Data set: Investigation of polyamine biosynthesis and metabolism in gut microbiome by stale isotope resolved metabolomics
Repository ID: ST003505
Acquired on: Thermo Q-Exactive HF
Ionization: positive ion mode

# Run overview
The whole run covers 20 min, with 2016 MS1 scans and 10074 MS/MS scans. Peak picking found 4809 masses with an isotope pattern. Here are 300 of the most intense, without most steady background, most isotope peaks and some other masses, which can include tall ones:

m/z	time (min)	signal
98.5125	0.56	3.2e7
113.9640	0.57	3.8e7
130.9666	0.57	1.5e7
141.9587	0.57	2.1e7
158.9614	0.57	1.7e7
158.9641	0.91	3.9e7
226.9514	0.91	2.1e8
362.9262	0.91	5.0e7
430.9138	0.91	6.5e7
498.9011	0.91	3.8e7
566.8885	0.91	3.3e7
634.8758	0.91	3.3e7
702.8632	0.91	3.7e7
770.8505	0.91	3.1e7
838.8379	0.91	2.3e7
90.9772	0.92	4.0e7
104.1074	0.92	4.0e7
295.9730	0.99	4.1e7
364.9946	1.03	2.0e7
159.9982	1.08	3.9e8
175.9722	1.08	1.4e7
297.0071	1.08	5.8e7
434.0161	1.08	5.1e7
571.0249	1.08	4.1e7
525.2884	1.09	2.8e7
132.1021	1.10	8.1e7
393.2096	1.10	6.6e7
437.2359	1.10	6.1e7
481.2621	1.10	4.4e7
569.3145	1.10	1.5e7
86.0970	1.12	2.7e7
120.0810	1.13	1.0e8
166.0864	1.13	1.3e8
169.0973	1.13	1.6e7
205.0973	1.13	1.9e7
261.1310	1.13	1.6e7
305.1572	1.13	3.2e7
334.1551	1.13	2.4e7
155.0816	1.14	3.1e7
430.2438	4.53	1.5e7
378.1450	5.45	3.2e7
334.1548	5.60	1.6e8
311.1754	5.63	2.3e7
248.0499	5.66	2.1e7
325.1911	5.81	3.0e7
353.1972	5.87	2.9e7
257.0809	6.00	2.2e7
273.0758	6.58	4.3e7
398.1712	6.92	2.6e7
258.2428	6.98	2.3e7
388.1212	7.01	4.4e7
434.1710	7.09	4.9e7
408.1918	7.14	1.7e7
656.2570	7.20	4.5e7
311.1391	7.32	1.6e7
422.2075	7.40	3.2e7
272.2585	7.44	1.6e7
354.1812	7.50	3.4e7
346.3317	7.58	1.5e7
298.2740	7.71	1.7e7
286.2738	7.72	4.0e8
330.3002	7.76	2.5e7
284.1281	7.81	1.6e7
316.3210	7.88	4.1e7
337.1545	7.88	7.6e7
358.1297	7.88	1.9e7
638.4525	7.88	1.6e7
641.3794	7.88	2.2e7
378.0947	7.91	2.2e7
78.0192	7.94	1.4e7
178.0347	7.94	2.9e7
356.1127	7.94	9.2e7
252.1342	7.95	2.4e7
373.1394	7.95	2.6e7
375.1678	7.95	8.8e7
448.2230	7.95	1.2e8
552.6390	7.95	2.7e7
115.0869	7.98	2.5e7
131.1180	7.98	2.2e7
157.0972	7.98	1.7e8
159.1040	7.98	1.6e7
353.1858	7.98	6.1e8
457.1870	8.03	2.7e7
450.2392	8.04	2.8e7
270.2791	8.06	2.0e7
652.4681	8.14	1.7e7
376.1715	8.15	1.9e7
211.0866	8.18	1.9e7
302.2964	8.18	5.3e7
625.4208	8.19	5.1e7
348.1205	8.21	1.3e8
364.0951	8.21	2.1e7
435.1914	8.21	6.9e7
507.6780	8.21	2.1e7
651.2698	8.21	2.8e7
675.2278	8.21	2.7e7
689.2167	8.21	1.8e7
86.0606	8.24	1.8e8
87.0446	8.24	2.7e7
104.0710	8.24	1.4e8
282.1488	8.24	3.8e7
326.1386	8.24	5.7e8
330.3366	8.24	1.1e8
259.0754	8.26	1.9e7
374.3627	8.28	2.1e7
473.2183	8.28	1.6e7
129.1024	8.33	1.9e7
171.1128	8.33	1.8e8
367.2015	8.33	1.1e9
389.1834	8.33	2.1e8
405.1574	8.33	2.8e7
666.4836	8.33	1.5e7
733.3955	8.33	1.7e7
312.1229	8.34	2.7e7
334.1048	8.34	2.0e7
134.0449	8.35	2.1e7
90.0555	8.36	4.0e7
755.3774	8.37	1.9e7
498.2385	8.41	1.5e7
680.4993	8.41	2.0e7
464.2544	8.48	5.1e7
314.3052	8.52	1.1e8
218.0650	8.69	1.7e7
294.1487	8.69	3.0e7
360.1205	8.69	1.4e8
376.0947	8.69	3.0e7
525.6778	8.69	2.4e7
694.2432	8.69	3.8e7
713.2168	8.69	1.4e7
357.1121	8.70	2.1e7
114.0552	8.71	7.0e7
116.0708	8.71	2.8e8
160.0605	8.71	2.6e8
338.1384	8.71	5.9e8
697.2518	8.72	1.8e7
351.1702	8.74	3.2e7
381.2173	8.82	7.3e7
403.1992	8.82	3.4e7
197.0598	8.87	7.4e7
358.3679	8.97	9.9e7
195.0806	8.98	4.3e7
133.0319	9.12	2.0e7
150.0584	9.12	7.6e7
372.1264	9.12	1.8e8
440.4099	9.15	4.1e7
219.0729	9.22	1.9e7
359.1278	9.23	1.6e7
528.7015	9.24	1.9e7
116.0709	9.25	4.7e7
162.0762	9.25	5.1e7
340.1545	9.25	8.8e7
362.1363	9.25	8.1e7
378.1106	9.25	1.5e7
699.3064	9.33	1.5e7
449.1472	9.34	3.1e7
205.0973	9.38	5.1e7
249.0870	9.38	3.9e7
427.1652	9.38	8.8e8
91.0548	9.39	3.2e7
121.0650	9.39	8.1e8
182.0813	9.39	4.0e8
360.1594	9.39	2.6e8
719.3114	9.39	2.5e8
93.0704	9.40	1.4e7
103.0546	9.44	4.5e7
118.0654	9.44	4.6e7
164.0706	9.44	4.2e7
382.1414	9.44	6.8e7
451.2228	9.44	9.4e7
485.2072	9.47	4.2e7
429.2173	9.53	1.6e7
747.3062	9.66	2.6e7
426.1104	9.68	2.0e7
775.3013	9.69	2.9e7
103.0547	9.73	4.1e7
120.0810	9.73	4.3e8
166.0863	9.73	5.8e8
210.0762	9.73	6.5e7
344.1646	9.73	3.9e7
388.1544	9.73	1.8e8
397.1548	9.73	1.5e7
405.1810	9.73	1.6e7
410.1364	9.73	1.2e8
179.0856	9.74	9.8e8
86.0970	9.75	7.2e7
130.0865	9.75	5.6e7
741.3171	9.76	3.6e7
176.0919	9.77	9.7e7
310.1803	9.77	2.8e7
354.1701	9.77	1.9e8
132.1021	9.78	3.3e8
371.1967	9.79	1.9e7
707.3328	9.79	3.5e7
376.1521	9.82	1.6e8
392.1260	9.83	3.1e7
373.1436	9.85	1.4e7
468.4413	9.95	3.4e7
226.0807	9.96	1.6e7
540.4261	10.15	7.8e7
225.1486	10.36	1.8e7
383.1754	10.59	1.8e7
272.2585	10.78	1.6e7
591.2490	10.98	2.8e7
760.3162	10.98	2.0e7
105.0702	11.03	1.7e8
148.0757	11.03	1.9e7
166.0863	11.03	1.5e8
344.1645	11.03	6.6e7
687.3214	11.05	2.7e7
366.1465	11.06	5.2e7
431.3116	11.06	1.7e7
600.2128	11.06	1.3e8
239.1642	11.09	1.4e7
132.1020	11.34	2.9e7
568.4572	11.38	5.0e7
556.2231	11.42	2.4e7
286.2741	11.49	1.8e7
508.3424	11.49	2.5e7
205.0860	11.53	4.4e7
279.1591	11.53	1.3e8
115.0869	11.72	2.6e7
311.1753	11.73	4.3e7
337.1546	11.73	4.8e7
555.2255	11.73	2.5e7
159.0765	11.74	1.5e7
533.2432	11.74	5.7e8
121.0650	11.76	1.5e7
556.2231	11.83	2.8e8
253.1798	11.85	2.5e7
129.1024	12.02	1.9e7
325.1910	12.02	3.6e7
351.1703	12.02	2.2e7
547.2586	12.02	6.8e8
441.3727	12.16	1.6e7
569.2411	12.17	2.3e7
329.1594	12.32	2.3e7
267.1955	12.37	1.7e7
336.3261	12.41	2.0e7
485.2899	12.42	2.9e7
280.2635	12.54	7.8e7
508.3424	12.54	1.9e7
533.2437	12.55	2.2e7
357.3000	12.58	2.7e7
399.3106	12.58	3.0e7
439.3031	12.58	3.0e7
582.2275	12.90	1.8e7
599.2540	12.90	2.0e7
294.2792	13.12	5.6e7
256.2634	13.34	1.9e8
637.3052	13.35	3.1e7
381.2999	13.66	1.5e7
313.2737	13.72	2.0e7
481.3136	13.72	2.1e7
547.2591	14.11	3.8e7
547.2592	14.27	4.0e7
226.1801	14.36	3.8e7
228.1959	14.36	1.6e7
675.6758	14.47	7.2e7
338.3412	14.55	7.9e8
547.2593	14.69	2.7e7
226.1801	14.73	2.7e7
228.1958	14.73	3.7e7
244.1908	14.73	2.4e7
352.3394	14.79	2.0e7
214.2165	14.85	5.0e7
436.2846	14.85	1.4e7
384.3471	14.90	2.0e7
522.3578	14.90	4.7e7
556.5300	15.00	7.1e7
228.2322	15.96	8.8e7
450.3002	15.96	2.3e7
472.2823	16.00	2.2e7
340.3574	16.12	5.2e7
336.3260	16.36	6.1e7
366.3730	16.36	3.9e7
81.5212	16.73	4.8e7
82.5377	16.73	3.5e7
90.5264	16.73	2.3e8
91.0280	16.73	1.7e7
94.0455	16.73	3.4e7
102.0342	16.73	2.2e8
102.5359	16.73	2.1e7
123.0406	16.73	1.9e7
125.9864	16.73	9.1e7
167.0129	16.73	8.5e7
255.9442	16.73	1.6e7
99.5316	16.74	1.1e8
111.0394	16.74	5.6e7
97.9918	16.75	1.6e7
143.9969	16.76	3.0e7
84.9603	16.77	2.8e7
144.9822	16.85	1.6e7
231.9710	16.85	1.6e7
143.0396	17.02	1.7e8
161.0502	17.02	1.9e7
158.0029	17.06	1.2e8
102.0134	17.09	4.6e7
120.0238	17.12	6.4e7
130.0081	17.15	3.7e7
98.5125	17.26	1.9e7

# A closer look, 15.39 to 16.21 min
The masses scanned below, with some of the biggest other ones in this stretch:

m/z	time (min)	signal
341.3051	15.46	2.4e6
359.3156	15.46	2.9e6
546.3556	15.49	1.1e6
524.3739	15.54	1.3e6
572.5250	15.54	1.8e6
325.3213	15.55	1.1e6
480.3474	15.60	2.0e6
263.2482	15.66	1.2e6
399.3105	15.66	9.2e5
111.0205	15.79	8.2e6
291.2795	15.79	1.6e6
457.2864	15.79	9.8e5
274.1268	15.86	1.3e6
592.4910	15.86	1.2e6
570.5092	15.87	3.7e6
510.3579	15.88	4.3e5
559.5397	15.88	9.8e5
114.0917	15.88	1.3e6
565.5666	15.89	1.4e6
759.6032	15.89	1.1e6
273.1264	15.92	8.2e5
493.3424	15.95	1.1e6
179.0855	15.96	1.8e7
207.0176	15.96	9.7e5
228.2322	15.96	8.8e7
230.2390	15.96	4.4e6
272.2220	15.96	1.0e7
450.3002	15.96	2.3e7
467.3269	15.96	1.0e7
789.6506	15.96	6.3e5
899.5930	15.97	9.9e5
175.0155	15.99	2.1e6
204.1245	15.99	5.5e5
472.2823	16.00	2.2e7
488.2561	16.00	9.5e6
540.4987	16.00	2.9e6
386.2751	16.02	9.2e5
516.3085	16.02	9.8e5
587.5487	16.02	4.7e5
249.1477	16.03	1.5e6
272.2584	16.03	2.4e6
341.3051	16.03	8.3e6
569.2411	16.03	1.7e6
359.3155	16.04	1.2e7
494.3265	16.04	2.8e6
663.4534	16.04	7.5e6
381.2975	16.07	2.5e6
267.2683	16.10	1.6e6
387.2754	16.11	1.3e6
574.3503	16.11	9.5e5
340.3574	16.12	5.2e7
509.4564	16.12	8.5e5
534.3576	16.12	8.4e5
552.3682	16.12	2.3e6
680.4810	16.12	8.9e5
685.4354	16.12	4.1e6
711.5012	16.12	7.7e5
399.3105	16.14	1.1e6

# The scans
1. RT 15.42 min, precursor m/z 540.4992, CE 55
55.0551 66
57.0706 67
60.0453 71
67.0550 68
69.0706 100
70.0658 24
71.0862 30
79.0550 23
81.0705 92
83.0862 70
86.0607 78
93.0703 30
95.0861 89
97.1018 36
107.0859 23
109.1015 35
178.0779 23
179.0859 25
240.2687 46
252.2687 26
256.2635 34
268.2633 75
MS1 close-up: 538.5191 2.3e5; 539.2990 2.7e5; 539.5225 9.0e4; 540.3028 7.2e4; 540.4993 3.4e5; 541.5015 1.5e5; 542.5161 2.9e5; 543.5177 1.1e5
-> Tentatively the lipid Cer 33:0;O4 (C33H67NO5, [M+H-H2O]+).
Peak formulas, by exact mass: m/z 109.1015 C8H13+; m/z 107.0859 C8H11+; m/z 97.1018 C7H13+; m/z 95.0861 C7H11+; m/z 93.0703 C7H9+; m/z 86.0607 C4H8NO+; m/z 83.0862 C6H11+; m/z 81.0705 C6H9+; m/z 79.0550 C6H7+; m/z 71.0862 C5H11+; m/z 70.0658 C4H8N+; m/z 69.0706 C5H9+; m/z 67.0550 C5H7+; m/z 60.0453 C2H6NO+; m/z 57.0706 C4H9+; m/z 55.0551 C4H7+

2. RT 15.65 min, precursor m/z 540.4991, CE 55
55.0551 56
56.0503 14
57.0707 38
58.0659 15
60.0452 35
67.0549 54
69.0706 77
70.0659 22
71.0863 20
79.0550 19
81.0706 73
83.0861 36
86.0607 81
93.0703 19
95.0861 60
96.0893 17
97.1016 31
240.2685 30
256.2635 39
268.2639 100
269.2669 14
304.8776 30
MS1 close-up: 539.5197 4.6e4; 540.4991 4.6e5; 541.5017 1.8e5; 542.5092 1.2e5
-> Ion formula C33H66NO4+; adduct and structure open.
Peak formulas, by exact mass: m/z 268.2639 C17H34NO+; m/z 97.1016 C7H13+; m/z 95.0861 C7H11+; m/z 93.0703 C7H9+; m/z 86.0607 C4H8NO+; m/z 83.0861 C6H11+; m/z 81.0706 C6H9+; m/z 79.0550 C6H7+; m/z 71.0863 C5H11+; m/z 70.0659 C4H8N+; m/z 69.0706 C5H9+; m/z 67.0549 C5H7+; m/z 60.0452 C2H6NO+; m/z 58.0659 C3H8N+; m/z 57.0707 C4H9+; m/z 56.0503 C3H6N+; m/z 55.0551 C4H7+

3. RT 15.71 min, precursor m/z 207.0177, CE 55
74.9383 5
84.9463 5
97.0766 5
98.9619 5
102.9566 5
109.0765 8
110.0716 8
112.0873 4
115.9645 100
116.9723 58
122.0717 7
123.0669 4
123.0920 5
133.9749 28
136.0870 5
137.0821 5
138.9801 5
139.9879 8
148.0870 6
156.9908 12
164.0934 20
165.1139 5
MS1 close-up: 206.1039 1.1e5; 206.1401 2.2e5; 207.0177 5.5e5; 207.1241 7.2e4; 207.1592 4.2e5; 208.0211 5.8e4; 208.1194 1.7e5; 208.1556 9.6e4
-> Likely nickel adduct ion: NiC7H9N4+.

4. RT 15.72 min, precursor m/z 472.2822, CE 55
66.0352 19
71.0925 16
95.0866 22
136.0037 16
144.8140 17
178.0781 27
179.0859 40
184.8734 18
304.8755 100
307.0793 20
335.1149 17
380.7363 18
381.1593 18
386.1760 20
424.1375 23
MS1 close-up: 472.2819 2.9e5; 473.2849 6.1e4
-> Ion formula C29H39NNaO3+; adduct and structure open. This ion alone may not settle the call. Some main peaks are unassigned, so the spectrum may be mixed.

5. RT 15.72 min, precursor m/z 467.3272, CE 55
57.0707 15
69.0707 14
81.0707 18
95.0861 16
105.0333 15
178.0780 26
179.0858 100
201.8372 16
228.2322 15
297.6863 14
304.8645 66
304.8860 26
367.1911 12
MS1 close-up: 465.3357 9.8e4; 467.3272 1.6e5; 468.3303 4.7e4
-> Elutes with scan 4, and the two masses fit one molecule, C29H39NO3, as [M+Na]+ there and [M+NH4]+ here. So this ion is probably C29H43N2O3+.
Peak formulas, by exact mass: m/z 179.0858 C14H11+; m/z 178.0780 C14H10+•; m/z 105.0333 C7H5O+; m/z 95.0861 C7H11+; m/z 81.0707 C6H9+; m/z 69.0707 C5H9+; m/z 57.0707 C4H9+

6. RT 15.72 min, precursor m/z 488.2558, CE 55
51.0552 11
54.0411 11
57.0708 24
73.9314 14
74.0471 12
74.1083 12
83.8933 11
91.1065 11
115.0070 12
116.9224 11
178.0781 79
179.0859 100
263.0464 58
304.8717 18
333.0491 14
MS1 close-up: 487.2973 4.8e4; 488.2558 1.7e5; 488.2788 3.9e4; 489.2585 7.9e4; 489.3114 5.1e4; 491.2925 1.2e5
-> Comes out with scan 4, and the two masses fit one molecule, C29H39NO3, as [M+Na]+ there and [M+K]+ here. The ion is then C29H39KNO3+.
Peak formulas, by exact mass: m/z 179.0859 C14H11+; m/z 178.0781 C14H10+•; m/z 57.0708 C4H9+

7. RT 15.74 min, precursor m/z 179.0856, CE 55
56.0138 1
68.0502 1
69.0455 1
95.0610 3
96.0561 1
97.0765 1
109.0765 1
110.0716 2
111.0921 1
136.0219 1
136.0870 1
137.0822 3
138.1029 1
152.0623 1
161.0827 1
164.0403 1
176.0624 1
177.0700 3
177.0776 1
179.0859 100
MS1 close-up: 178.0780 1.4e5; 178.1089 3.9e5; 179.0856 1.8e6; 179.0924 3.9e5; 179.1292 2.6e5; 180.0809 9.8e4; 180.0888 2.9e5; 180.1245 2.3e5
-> Ion formula C14H11+; adduct and structure open. This scan alone may not settle the call.

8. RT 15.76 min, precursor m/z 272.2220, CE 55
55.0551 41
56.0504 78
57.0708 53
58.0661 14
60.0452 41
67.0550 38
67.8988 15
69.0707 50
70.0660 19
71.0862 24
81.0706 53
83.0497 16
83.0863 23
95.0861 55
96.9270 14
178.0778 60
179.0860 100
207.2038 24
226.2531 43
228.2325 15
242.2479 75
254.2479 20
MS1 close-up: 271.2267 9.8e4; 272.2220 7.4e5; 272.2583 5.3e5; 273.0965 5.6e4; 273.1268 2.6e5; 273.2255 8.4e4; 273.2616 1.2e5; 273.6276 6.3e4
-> Ion formula C15H30NO3+; adduct and structure open.
Peak formulas, by exact mass: m/z 228.2325 C14H30NO+ (CO2 lost); m/z 95.0861 C7H11+; m/z 83.0863 C6H11+; m/z 83.0497 C5H7O+; m/z 81.0706 C6H9+; m/z 71.0862 C5H11+; m/z 70.0660 C4H8N+; m/z 69.0707 C5H9+; m/z 67.0550 C5H7+; m/z 60.0452 C2H6NO+; m/z 58.0661 C3H8N+; m/z 57.0708 C4H9+; m/z 56.0504 C3H6N+; m/z 55.0551 C4H7+

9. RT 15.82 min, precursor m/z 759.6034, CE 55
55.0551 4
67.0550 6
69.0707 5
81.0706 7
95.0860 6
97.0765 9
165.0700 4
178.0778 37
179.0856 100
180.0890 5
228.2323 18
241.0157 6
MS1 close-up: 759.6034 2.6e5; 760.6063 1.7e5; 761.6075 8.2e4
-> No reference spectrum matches. No formula scored well. Fragments with one fitting formula: 97.0765 C5H9N2+, 95.0860 C7H11+, 81.0706 C6H9+, 67.0550 C5H7+.

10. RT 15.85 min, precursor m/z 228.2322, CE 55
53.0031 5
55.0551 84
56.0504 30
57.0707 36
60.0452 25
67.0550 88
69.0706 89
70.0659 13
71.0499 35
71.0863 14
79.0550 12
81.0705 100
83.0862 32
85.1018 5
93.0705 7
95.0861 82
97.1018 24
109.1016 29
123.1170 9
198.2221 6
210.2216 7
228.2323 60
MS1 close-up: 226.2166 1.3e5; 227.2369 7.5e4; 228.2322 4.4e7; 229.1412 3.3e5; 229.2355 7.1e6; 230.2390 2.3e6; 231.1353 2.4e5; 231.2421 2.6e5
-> Ion C14H30NO+, likely [M+H]+ of C14H29NO; structure open.
Peak formulas, by exact mass: m/z 228.2323 C14H30NO+ (precursor); m/z 198.2221 C13H28N+ (CH2O lost); m/z 123.1170 C9H15+; m/z 109.1016 C8H13+; m/z 97.1018 C7H13+; m/z 95.0861 C7H11+; m/z 93.0705 C7H9+; m/z 85.1018 C6H13+; m/z 83.0862 C6H11+; m/z 81.0705 C6H9+; m/z 79.0550 C6H7+; m/z 71.0863 C5H11+; m/z 71.0499 C4H7O+; m/z 70.0659 C4H8N+; m/z 69.0706 C5H9+; m/z 67.0550 C5H7+; m/z 60.0452 C2H6NO+; m/z 57.0707 C4H9+; m/z 56.0504 C3H6N+; m/z 55.0551 C4H7+

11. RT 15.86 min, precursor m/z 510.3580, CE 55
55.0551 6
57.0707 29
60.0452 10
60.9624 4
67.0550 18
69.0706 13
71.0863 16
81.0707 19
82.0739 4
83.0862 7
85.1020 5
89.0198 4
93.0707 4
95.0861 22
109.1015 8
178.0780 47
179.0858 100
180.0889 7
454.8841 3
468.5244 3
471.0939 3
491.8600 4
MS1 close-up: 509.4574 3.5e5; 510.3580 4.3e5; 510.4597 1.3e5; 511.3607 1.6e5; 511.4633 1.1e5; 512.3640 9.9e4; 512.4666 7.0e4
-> Ion C32H48NO4+, likely [M+H]+ of C32H47NO4; structure open. Class: Fluorenes.
Peak formulas, by exact mass: m/z 179.0858 C14H11+; m/z 178.0780 C14H10+•; m/z 109.1015 C8H13+; m/z 95.0861 C7H11+; m/z 85.1020 C6H13+; m/z 83.0862 C6H11+; m/z 81.0707 C6H9+; m/z 71.0863 C5H11+; m/z 69.0706 C5H9+; m/z 67.0550 C5H7+; m/z 60.0452 C2H6NO+; m/z 57.0707 C4H9+; m/z 55.0551 C4H7+

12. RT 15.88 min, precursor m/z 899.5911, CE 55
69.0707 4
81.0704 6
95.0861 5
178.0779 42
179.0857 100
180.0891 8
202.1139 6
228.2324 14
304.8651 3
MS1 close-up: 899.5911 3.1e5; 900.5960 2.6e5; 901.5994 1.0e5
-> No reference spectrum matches. No formula scored well. Fragments with one fitting formula: 95.0861 C7H11+, 81.0704 C6H9+.

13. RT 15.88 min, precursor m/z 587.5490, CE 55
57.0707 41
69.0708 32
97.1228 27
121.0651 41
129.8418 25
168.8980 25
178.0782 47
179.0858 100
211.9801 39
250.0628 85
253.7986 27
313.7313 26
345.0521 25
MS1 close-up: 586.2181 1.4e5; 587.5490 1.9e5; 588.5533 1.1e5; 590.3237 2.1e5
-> Ion formula C36H72N2NaO2+; adduct and structure open. This ion alone may not settle the call.

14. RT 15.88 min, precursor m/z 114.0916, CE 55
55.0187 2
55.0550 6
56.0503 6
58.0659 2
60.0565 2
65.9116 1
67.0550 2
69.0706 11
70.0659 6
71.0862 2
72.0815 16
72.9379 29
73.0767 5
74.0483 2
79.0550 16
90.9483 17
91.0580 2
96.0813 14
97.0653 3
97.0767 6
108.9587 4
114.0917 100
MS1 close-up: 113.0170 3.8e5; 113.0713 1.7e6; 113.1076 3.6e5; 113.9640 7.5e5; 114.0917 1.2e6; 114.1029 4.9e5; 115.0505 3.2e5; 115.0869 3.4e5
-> Ion formula C6H12NO+; adduct and structure open. The spectrum may be mixed.
Peak formulas, by exact mass: m/z 114.0917 C6H12NO+ (precursor); m/z 97.0653 C6H9O+ (NH3 lost); m/z 96.0813 C6H10N+ (H2O lost); m/z 79.0550 C6H7+ (H2O + NH3 lost); m/z 72.0815 C4H10N+ (C2H2O lost); m/z 71.0862 C5H11+ (HNCO lost); m/z 70.0659 C4H8N+ (C2H4O lost); m/z 69.0706 C5H9+ (CH3NO lost); m/z 67.0550 C5H7+ (CH5NO lost); m/z 58.0659 C3H8N+ (C3H4O lost); m/z 56.0503 C3H6N+ (C3H6O lost); m/z 55.0550 C4H7+ (C2H5NO lost); m/z 55.0187 C3H3O+ (C3H9N lost)

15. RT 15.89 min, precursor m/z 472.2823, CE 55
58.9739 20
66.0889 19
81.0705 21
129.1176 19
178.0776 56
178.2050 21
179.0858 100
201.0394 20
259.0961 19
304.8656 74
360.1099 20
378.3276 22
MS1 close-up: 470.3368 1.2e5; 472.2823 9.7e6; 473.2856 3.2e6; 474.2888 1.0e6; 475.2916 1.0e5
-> Ion formula C29H39NNaO3+; adduct and structure open. This ion alone may not settle the call.

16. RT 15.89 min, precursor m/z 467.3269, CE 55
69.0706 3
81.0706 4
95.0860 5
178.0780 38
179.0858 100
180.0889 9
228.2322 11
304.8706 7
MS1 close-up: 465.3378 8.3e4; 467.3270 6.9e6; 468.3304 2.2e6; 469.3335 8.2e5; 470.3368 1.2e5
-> Appears at about the same time as scan 4, and together they fit one molecule, C29H39NO3, as [M+Na]+ there and [M+NH4]+ here. So this ion is probably C29H43N2O3+.
Peak formulas, by exact mass: m/z 179.0858 C14H11+; m/z 178.0780 C14H10+•; m/z 95.0860 C7H11+

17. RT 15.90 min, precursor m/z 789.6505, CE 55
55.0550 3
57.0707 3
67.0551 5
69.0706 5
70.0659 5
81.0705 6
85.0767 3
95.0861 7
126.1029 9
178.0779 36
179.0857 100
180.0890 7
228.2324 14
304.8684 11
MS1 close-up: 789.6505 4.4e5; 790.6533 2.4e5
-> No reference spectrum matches. No formula scored well. Fragments with one fitting formula: 126.1029 C6H12N3+, 95.0861 C7H11+, 81.0705 C6H9+, 69.0706 C5H9+.

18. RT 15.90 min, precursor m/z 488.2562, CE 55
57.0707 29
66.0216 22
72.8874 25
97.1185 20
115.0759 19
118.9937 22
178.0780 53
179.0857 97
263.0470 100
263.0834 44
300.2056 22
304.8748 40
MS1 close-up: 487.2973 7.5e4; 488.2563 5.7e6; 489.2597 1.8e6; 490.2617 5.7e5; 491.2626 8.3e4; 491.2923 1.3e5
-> Appears at about the same time as scan 16, and together they fit one molecule, C29H39NO3, as [M+NH4]+ there and [M+K]+ here. That would make the ion C29H39KNO3+.

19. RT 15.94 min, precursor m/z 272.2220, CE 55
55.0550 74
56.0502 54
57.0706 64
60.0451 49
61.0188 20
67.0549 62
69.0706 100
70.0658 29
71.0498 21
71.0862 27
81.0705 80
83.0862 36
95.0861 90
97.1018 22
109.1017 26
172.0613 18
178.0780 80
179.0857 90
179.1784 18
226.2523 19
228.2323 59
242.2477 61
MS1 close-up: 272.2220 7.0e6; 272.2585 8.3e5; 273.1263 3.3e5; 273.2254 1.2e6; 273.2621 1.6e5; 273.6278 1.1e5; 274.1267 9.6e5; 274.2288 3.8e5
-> Ion formula C15H30NO3+; adduct and structure open.
Peak formulas, by exact mass: m/z 228.2323 C14H30NO+ (CO2 lost); m/z 109.1017 C8H13+; m/z 97.1018 C7H13+; m/z 95.0861 C7H11+; m/z 83.0862 C6H11+; m/z 81.0705 C6H9+; m/z 71.0862 C5H11+; m/z 71.0498 C4H7O+; m/z 70.0658 C4H8N+; m/z 69.0706 C5H9+; m/z 67.0549 C5H7+; m/z 60.0451 C2H6NO+; m/z 57.0706 C4H9+; m/z 56.0502 C3H6N+; m/z 55.0550 C4H7+

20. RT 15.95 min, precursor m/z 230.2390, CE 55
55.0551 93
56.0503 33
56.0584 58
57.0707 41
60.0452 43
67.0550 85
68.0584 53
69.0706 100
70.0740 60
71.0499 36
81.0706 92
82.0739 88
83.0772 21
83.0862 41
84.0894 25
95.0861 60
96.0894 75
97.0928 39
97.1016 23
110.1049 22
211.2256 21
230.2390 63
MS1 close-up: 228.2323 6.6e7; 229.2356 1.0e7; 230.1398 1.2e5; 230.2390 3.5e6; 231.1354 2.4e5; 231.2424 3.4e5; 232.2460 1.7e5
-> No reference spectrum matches. No formula scored well.

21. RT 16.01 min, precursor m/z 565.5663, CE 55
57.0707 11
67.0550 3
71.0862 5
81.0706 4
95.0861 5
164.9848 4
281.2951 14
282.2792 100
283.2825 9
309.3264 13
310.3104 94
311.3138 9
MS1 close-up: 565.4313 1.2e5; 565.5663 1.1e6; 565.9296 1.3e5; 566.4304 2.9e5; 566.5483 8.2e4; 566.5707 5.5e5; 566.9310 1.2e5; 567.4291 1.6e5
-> Ion formula C36H73N2O2+; adduct and structure open.

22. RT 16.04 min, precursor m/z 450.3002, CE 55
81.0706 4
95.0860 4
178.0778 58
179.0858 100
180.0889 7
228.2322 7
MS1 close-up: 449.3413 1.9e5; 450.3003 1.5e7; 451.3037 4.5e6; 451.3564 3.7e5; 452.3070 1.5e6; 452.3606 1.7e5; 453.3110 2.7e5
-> Comes out with scan 16, and together they fit one molecule, C29H39NO3, as [M+NH4]+ there and [M+H]+ here. That would make the ion C29H40NO3+.
Peak formulas, by exact mass: m/z 179.0858 C14H11+; m/z 178.0778 C14H10+•; m/z 81.0706 C6H9+

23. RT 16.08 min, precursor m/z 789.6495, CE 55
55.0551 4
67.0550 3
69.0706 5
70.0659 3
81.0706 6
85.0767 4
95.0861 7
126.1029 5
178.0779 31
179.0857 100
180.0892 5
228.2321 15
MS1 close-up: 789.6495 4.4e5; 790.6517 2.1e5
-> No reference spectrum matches. No formula scored well. Fragments with one fitting formula: 126.1029 C6H12N3+, 95.0861 C7H11+, 81.0706 C6H9+, 69.0706 C5H9+.

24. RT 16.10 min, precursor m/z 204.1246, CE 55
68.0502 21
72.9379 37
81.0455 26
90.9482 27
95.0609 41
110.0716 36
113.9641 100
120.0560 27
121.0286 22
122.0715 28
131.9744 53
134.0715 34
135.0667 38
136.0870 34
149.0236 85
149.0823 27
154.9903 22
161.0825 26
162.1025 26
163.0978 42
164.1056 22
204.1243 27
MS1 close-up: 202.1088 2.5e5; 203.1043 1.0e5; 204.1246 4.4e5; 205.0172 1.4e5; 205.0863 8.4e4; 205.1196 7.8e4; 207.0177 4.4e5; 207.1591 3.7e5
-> Ion formula C10H14N5+; adduct and structure open. This ion alone may not settle the call.
Peak formulas, by exact mass: m/z 204.1243 C10H14N5+ (precursor); m/z 164.1056 C8H12N4+•; m/z 163.0978 C8H11N4+ (C2H3N lost); m/z 162.1025 C9H12N3+ (CH2N2 lost); m/z 161.0825 C8H9N4+ (C2H5N lost); m/z 149.0823 C7H9N4+ (C3H5N lost); m/z 136.0870 C7H10N3+ (C3H4N2 lost); m/z 135.0667 C6H7N4+ (C4H7N lost); m/z 134.0715 C7H8N3+ (C3H6N2 lost); m/z 122.0715 C6H8N3+ (C4H6N2 lost); m/z 120.0560 C6H6N3+ (C4H8N2 lost); m/z 110.0716 C5H8N3+ (C5H6N2 lost); m/z 95.0609 C5H7N2+; m/z 81.0455 C4H5N2+; m/z 68.0502 C4H6N+

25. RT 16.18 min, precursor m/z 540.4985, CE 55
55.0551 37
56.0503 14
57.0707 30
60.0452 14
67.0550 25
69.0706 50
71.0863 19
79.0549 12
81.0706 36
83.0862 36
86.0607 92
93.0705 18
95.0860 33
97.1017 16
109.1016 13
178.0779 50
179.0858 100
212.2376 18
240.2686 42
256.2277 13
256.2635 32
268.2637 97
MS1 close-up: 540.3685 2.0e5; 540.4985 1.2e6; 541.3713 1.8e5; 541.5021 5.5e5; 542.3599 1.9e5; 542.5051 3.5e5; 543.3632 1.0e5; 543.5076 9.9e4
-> Ion formula C33H66NO4+; adduct and structure open.
Peak formulas, by exact mass: m/z 256.2277 C15H30NO2+; m/z 212.2376 C14H30N+; m/z 109.1016 C8H13+; m/z 97.1017 C7H13+; m/z 95.0860 C7H11+; m/z 93.0705 C7H9+; m/z 86.0607 C4H8NO+; m/z 83.0862 C6H11+; m/z 81.0706 C6H9+; m/z 79.0549 C6H7+; m/z 71.0863 C5H11+; m/z 69.0706 C5H9+; m/z 67.0550 C5H7+; m/z 60.0452 C2H6NO+; m/z 57.0707 C4H9+; m/z 56.0503 C3H6N+; m/z 55.0551 C4H7+

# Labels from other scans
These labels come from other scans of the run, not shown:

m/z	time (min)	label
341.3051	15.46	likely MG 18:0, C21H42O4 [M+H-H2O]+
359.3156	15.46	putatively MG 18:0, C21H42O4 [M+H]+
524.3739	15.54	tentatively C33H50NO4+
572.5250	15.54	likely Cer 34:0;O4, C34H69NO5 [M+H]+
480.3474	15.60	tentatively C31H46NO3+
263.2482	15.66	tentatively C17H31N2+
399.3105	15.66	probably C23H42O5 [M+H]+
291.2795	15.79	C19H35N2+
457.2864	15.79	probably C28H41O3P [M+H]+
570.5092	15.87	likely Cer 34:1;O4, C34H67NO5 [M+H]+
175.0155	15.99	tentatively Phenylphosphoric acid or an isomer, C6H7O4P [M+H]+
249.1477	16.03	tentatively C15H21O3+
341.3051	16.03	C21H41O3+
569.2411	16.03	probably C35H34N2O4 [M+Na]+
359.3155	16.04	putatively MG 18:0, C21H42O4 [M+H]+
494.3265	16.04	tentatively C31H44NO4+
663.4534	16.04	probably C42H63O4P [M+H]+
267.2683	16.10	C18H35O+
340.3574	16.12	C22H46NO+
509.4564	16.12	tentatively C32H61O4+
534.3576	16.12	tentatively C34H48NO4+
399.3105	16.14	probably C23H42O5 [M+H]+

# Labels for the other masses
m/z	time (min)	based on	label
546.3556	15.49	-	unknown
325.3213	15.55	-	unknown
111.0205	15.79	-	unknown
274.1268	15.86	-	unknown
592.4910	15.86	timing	probably [M+Na]+ of the molecule that gives 570.5092 (likely Cer 34:1;O4)
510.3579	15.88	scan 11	probably C32H47NO4 [M+H]+
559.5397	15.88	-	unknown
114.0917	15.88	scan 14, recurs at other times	C6H12NO+ (the spectrum may be mixed) (perhaps background, or a peak's tail)
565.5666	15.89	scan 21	probably C36H73N2O2+
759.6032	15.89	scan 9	unknown
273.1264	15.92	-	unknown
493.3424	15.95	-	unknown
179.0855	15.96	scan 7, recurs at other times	probably C14H11+ (perhaps background, or a peak's tail)
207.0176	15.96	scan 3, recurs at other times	probably a nickel adduct ion (perhaps background, or a peak's tail)
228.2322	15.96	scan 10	probably C14H29NO [M+H]+
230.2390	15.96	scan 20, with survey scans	probably an isotope peak of 228.2322
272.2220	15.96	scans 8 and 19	C15H30NO3+
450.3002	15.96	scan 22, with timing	probably [M+H]+ of the molecule that gives 467.3269 (C29H39NO3)
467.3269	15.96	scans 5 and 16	probably C29H39NO3 [M+NH4]+
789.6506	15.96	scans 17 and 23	unknown
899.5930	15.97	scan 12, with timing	probably [2M+H]+ of the molecule that gives 467.3269 (C29H39NO3)
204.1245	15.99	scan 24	probably C10H14N5+
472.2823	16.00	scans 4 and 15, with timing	probably [M+Na]+ of the molecule that gives 467.3269 (C29H39NO3)
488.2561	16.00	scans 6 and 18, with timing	probably [M+K]+ of the molecule that gives 467.3269 (C29H39NO3)
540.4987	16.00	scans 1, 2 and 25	tentatively Cer 33:0;O4, C33H67NO5 [M+H-H2O]+
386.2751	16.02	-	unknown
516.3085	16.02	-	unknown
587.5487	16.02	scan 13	probably C36H72N2NaO2+
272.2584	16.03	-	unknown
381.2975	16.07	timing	probably [M+Na]+ of the molecule that gives 359.3155 (putatively MG 18:0)
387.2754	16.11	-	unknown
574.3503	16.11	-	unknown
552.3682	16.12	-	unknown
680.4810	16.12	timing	probably [M+NH4]+ of the molecule that gives 663.4534 (C42H63O4P)
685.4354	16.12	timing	probably [M+Na]+ of the molecule that gives 663.4534 (C42H63O4P)
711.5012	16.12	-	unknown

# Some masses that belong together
- At 15.87 min, 2 masses probably come from one molecule, likely Cer 34:1;O4 (C34H67NO5): 570.5092 [M+H]+ and 592.4910 [M+Na]+.
- At 15.96 min, 5 masses probably come from one molecule, C29H39NO3: 467.3269 [M+NH4]+, 450.3002 [M+H]+, 472.2823 [M+Na]+, 488.2561 [M+K]+ and 899.5930 [2M+H]+.
- At 16.04 min, 2 masses probably come from one molecule, putatively MG 18:0 (C21H42O4): 359.3155 [M+H]+ and 381.2975 [M+Na]+.
- At 16.04 min, 3 masses probably come from one molecule, C42H63O4P: 663.4534 [M+H]+, 685.4354 [M+Na]+ and 680.4810 [M+NH4]+.